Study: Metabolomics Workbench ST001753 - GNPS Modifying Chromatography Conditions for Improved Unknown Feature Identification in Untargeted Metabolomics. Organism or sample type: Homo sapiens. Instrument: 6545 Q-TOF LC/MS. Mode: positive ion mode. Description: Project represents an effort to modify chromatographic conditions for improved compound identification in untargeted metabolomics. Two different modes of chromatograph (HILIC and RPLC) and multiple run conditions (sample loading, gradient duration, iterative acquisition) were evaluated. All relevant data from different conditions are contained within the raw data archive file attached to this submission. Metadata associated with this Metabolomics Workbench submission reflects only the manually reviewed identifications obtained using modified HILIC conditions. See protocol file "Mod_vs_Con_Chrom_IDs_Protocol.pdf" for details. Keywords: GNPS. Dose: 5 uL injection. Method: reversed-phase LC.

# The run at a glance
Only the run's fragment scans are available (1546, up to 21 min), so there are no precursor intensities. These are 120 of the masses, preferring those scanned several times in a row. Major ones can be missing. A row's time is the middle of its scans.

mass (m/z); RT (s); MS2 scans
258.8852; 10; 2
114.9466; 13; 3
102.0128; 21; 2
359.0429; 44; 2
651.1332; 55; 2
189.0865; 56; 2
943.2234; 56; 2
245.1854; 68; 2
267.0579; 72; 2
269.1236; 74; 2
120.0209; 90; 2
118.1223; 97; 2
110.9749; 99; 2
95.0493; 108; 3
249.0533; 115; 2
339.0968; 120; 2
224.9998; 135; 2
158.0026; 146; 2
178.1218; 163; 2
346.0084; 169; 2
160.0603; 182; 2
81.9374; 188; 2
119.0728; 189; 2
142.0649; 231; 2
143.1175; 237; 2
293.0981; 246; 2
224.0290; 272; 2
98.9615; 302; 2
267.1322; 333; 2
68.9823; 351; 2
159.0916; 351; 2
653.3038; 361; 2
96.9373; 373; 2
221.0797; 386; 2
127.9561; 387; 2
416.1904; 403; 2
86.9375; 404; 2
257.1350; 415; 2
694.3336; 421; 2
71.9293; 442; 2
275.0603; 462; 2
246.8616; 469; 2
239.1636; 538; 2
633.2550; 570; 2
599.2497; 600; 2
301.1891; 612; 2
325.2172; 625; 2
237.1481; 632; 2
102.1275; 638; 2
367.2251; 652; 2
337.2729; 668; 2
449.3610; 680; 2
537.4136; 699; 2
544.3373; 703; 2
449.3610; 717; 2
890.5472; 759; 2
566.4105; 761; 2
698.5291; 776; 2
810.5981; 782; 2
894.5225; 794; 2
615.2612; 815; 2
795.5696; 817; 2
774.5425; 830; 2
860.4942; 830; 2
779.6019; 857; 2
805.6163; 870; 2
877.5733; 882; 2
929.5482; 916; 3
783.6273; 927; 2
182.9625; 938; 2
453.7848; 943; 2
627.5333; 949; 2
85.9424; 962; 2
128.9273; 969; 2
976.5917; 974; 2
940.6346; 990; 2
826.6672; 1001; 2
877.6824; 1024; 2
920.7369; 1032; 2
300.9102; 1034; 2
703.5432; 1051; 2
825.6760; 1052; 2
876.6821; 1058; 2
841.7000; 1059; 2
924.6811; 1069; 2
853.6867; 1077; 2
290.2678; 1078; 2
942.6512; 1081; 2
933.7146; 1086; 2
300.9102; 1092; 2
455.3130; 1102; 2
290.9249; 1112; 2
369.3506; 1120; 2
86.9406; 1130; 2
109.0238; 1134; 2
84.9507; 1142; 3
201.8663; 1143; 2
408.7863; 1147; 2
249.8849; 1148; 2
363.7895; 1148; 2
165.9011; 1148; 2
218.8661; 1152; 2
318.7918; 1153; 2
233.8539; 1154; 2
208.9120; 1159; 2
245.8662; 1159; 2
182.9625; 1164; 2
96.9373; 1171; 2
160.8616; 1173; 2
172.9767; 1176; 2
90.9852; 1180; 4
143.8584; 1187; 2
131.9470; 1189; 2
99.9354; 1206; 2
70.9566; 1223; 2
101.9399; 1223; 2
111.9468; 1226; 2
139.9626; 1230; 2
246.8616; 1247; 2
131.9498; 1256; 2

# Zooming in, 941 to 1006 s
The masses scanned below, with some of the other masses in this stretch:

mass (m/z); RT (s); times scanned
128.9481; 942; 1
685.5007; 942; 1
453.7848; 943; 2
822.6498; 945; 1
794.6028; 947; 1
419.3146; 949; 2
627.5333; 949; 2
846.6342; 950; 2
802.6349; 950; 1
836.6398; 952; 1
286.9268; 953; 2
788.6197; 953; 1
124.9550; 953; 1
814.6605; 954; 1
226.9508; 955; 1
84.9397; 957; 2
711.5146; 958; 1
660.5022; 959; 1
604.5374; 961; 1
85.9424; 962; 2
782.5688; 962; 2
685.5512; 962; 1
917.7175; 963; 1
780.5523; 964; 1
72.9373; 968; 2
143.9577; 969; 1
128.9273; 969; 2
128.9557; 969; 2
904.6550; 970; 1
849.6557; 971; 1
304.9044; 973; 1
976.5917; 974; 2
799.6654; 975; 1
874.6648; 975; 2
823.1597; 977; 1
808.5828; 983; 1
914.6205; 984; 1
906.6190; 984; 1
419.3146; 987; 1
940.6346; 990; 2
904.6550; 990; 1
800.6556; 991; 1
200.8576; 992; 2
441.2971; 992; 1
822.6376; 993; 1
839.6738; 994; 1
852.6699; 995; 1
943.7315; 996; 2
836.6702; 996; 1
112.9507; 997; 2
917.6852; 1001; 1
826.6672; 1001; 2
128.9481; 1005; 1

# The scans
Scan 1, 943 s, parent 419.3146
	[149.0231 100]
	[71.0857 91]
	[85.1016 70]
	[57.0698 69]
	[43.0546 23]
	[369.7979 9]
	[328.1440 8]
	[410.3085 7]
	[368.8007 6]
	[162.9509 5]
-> C26H43O4+; most likely C26H42O4 as [M+H]+. No structure assigned. Estimated probability 0.95.
Peak formulas, by exact mass:
  149.0231 C8H5O3+
  85.1016 C6H13+
  71.0857 C5H11+
  57.0698 C4H9+
  43.0546 C3H7+

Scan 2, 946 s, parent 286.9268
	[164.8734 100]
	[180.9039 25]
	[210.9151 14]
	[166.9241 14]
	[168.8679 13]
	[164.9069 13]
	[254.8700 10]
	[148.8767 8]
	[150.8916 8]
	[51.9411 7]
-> Reads as inorganic or metal-containing ion. Estimated probability 0.80.

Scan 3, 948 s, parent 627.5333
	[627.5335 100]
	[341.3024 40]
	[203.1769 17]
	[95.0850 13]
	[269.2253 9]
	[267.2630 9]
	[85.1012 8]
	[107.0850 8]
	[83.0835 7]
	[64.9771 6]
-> Fragments with one fitting formula: 107.0850 C8H11+, 95.0850 C7H11+, 85.1012 C6H13+. Formula: undetermined. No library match.

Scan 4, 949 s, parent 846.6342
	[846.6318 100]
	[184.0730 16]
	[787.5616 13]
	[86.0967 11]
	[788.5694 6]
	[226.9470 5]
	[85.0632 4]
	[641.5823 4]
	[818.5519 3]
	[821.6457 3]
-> Tentative composition C50H89NO7P+. Estimated probability 0.57.
Peak formulas, by exact mass:
  846.6318 C50H89NO7P+ (precursor)
  788.5694 C47H81O7P+•
  787.5616 C47H80O7P+ (loss of C3H9N)
  641.5823 C43H77O3+
  184.0730 C5H15NO4P+
  86.0967 C5H12N+
  85.0632 C5H9O+

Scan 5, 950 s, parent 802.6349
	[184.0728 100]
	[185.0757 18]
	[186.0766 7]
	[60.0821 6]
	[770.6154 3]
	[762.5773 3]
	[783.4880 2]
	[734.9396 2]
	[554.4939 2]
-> PC 37:1, C45H88NO8P, [M+H]+; phosphatidylcholine by its class-specific fragments.
Peak formulas, by exact mass:
  184.0728 C5H15NO4P+

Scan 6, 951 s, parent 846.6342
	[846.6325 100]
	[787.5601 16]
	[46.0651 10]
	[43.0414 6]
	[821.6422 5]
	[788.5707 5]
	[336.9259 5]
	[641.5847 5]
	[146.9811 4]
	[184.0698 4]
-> Likely the lipid PC O-40:4 (C48H90NO7P, [M+Na]+). Another ion of the same compound would help confirm this. Estimated probability 0.74.
Peak formulas, by exact mass:
  846.6325 C48H90NNaO7P+ (precursor)
  787.5601 C45H81NaO7P+ (loss of C3H9N)
  146.9811 C2H5NaO4P+
  46.0651 C2H8N+

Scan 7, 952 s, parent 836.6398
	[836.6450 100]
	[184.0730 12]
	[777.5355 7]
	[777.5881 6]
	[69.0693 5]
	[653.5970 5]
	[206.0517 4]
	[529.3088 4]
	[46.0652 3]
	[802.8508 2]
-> Fragments with one fitting formula: 69.0693 C5H9+, 46.0652 C2H8N+. Formula: undetermined. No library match.

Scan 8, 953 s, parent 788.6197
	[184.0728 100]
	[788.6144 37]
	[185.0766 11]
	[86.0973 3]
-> C44H87NO8P+; most likely C44H86NO8P as [M+H]+. No structure assigned. Estimated probability 0.99. Likely class: Glycerophospholipids.
Peak formulas, by exact mass:
  788.6144 C44H87NO8P+ (precursor)
  184.0728 C5H15NO4P+

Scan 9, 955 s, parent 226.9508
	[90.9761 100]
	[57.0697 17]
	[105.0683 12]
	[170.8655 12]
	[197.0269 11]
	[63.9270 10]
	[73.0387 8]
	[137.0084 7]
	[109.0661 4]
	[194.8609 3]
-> Formula: undetermined. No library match.

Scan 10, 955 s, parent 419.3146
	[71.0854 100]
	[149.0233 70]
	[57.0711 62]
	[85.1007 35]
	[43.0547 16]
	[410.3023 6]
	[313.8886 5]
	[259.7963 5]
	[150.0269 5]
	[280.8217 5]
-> Tentative composition C26H43O4+. The call may need more than this one scan. Estimated probability 0.65.
Peak formulas, by exact mass:
  149.0233 C8H5O3+
  85.1007 C6H13+
  71.0854 C5H11+
  43.0547 C3H7+

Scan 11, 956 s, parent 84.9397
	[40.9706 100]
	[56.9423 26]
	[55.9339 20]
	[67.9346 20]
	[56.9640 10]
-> Reads as inorganic or metal-containing ion. Estimated probability 0.80.

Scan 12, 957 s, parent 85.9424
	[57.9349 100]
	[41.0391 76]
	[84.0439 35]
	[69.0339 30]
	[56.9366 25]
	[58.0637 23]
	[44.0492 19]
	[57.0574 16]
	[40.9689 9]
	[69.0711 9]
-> Formula: undetermined. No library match.

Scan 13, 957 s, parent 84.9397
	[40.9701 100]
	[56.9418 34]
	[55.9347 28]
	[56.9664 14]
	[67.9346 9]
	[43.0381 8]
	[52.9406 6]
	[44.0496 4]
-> Reads as inorganic or metal-containing ion. Estimated probability 0.80.

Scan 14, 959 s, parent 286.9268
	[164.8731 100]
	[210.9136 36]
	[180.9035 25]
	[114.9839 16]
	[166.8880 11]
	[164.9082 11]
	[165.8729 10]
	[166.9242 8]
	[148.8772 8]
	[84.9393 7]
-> Reads as inorganic or metal-containing ion. Estimated probability 0.80.

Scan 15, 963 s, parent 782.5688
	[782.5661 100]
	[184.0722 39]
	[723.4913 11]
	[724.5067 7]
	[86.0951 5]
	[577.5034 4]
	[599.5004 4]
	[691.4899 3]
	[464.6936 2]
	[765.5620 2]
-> Tentatively the lipid PC 36:4 (C44H80NO8P, [M+H]+). Estimated probability 0.65.
Peak formulas, by exact mass:
  782.5661 C44H81NO8P+ (precursor)
  723.4913 C41H72O8P+ (loss of C3H9N)
  599.5004 C39H67O4+ (loss of C5H14NO4P)
  184.0722 C5H15NO4P+
  86.0951 C5H12N+

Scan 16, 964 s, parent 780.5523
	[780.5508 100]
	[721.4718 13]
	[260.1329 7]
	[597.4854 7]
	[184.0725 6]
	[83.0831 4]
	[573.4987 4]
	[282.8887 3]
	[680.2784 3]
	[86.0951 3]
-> Likely the lipid PC 34:2 (C42H80NO8P, [M+Na]+). Estimated probability 0.75.
Peak formulas, by exact mass:
  780.5508 C42H80NNaO8P+ (precursor)
  721.4718 C39H71NaO8P+ (loss of C3H9N)
  86.0951 C5H12N+

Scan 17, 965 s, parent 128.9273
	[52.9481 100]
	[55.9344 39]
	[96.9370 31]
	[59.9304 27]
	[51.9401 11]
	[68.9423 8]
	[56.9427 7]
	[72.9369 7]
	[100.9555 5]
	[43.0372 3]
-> Reads as inorganic or metal-containing ion. Estimated probability 0.80.

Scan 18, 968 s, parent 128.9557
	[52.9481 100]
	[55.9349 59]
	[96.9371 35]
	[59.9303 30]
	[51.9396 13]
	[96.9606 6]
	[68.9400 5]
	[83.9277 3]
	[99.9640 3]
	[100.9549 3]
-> Reads as inorganic or metal-containing ion. Estimated probability 0.80.

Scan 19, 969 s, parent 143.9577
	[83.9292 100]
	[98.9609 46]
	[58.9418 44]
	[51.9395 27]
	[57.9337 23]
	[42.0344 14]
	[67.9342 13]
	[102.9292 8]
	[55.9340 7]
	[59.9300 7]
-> Reads as inorganic or metal-containing ion. Estimated probability 0.80.

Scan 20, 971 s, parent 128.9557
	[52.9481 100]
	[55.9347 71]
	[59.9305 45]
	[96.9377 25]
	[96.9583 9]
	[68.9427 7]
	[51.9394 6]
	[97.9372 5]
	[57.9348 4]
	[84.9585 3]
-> Reads as inorganic or metal-containing ion. Estimated probability 0.80.

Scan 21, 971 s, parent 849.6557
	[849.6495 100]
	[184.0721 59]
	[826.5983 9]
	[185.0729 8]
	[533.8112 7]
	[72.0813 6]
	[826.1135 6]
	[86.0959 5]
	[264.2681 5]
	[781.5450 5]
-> Tentatively the lipid PC O-42:6 (C50H90NO7P, [M+H]+). What was isolated is the M+1 isotope of that ion. Estimated probability 0.64.

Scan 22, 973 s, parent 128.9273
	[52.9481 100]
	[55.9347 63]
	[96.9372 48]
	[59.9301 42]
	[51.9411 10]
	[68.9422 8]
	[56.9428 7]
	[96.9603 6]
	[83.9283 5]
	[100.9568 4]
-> Reads as inorganic or metal-containing ion. Estimated probability 0.80.

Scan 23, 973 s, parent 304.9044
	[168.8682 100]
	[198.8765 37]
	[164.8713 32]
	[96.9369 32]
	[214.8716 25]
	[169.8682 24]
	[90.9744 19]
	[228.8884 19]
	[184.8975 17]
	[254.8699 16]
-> Reads as inorganic or metal-containing ion. Estimated probability 0.80.

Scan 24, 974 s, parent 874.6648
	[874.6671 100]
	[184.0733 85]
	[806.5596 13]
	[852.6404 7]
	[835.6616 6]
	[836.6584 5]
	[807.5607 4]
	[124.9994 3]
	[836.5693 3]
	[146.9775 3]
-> Likely the lipid PC O-44:7 (C52H92NO7P, [M+H]+). Estimated probability 0.74.

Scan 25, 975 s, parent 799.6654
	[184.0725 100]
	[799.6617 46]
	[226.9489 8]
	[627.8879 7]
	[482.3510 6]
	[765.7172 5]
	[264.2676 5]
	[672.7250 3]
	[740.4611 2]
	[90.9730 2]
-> sphingomyelin; SM 41:2;O2; C46H91N2O6P; [M+H]+.
Peak formulas, by exact mass:
  799.6617 C46H92N2O6P+ (precursor)
  264.2676 C18H34N+
  184.0725 C5H15NO4P+

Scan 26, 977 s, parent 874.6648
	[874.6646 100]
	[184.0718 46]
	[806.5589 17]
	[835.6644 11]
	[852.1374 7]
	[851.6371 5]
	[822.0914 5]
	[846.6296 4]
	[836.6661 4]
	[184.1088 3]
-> Tentatively the lipid PC O-44:7 (C52H92NO7P, [M+H]+). A better scan would help confirm this. Estimated probability 0.69.
Peak formulas, by exact mass:
  874.6646 C52H93NO7P+ (precursor)
  846.6296 C50H89NO7P+ (loss of C2H4)
  184.1088 C6H19NO3P+
  184.0718 C5H15NO4P+

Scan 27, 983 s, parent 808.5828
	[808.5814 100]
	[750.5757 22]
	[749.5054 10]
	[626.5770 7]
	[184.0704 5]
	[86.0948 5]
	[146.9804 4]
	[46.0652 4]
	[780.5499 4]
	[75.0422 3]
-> Losses from the precursor: C2H4 to 780.5499, C3H9N to 749.5054. Fragments with one fitting formula: 86.0948 C5H12N+, 46.0652 C2H8N+. Formula: undetermined. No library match.

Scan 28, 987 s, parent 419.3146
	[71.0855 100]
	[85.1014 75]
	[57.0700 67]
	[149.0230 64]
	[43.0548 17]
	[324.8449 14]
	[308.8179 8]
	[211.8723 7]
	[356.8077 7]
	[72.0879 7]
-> C26H43O4+; most likely C26H42O4 as [M+H]+. No structure assigned. Estimated probability 0.95.
Peak formulas, by exact mass:
  149.0230 C8H5O3+
  85.1014 C6H13+
  71.0855 C5H11+
  57.0700 C4H9+
  43.0548 C3H7+

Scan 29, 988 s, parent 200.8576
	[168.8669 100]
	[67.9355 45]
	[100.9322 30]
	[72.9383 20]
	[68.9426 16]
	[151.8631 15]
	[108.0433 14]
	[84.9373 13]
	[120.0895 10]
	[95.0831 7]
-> Reads as inorganic or metal-containing ion. Estimated probability 0.80.

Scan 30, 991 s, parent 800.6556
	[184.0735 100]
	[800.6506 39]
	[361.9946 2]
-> Lipid: PC O-38:2 (C46H90NO7P, [M+H]+).

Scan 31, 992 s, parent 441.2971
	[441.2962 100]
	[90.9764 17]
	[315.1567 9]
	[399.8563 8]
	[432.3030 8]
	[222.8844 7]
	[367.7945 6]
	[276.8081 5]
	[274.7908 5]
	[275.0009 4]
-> Tentative composition C26H42NaO4+. The call may need more than this one scan.

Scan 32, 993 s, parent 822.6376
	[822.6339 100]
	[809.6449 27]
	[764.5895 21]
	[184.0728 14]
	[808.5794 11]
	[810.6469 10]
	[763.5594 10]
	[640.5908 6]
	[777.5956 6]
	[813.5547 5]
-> Elutes with scan 30, and the two masses fit one molecule, C46H90NO7P, as [M+H]+ there and [M+Na]+ here. That would make the ion C46H90NNaO7P+.

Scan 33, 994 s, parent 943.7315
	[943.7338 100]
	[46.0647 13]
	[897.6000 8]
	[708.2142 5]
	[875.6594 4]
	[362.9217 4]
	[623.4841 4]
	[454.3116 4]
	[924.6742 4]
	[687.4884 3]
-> Losses from the precursor: C5H8 to 875.6594. Fragments with one fitting formula: 46.0647 C2H8N+. Formula: undetermined. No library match.

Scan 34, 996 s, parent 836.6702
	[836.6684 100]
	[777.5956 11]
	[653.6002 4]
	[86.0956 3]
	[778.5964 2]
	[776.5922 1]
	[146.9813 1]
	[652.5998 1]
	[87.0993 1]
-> Tentatively the lipid SM 42:2;O2 (C47H93N2O6P, [M+Na]+). What was isolated is the M+1 isotope of that ion. Estimated probability 0.67.

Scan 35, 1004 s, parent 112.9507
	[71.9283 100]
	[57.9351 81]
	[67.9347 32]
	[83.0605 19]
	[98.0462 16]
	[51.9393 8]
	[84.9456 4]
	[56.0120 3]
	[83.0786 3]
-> Reads as inorganic or metal-containing ion. Estimated probability 0.80.

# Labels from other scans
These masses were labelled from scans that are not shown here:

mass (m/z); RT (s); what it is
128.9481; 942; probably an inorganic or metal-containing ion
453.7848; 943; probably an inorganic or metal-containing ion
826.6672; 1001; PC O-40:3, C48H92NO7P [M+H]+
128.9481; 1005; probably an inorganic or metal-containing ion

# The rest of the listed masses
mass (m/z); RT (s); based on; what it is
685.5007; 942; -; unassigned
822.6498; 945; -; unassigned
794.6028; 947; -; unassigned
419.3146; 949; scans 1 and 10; probably C26H42O4 [M+H]+
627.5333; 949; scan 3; unassigned
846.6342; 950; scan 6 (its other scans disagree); likely PC O-40:4, C48H90NO7P [M+Na]+
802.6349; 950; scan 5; PC 37:1, C45H88NO8P [M+H]+
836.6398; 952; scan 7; unassigned
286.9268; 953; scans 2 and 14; probably an inorganic or metal-containing ion
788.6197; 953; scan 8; probably C44H86NO8P [M+H]+
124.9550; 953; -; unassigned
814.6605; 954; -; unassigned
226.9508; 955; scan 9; unassigned
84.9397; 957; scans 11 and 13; probably an inorganic or metal-containing ion
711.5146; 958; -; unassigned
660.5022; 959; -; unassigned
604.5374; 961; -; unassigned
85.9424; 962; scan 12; unassigned
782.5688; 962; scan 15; tentatively PC 36:4, C44H80NO8P [M+H]+
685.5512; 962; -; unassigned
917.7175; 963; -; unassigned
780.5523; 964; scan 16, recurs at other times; likely PC 34:2, C42H80NO8P [M+Na]+ (perhaps background, or a peak's tail)
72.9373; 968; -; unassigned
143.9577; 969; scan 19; probably an inorganic or metal-containing ion
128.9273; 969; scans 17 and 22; probably an inorganic or metal-containing ion
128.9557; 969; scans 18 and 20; probably an inorganic or metal-containing ion
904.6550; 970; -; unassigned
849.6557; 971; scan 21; perhaps an isotope peak of C50H91NO7P+
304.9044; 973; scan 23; probably an inorganic or metal-containing ion
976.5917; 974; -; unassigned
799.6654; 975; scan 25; SM 41:2;O2, C46H91N2O6P [M+H]+
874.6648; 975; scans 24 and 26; likely PC O-44:7, C52H92NO7P [M+H]+
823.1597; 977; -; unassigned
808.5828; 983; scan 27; unassigned
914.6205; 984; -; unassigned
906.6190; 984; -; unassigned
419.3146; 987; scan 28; probably C26H42O4 [M+H]+
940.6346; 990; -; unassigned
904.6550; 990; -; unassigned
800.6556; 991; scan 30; PC O-38:2, C46H90NO7P [M+H]+
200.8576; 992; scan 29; probably an inorganic or metal-containing ion
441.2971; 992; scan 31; tentatively C26H42NaO4+
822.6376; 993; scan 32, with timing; probably [M+Na]+ of the molecule that gives 800.6556 (PC O-38:2)
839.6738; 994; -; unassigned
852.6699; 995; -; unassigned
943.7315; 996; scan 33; unassigned
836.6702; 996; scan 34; perhaps an isotope peak of C47H93N2NaO6P+
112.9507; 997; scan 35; probably an inorganic or metal-containing ion
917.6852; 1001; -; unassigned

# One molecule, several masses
- At 991 s, 2 masses probably come from one molecule, PC O-38:2 (C46H90NO7P): 800.6556 [M+H]+ and 822.6376 [M+Na]+.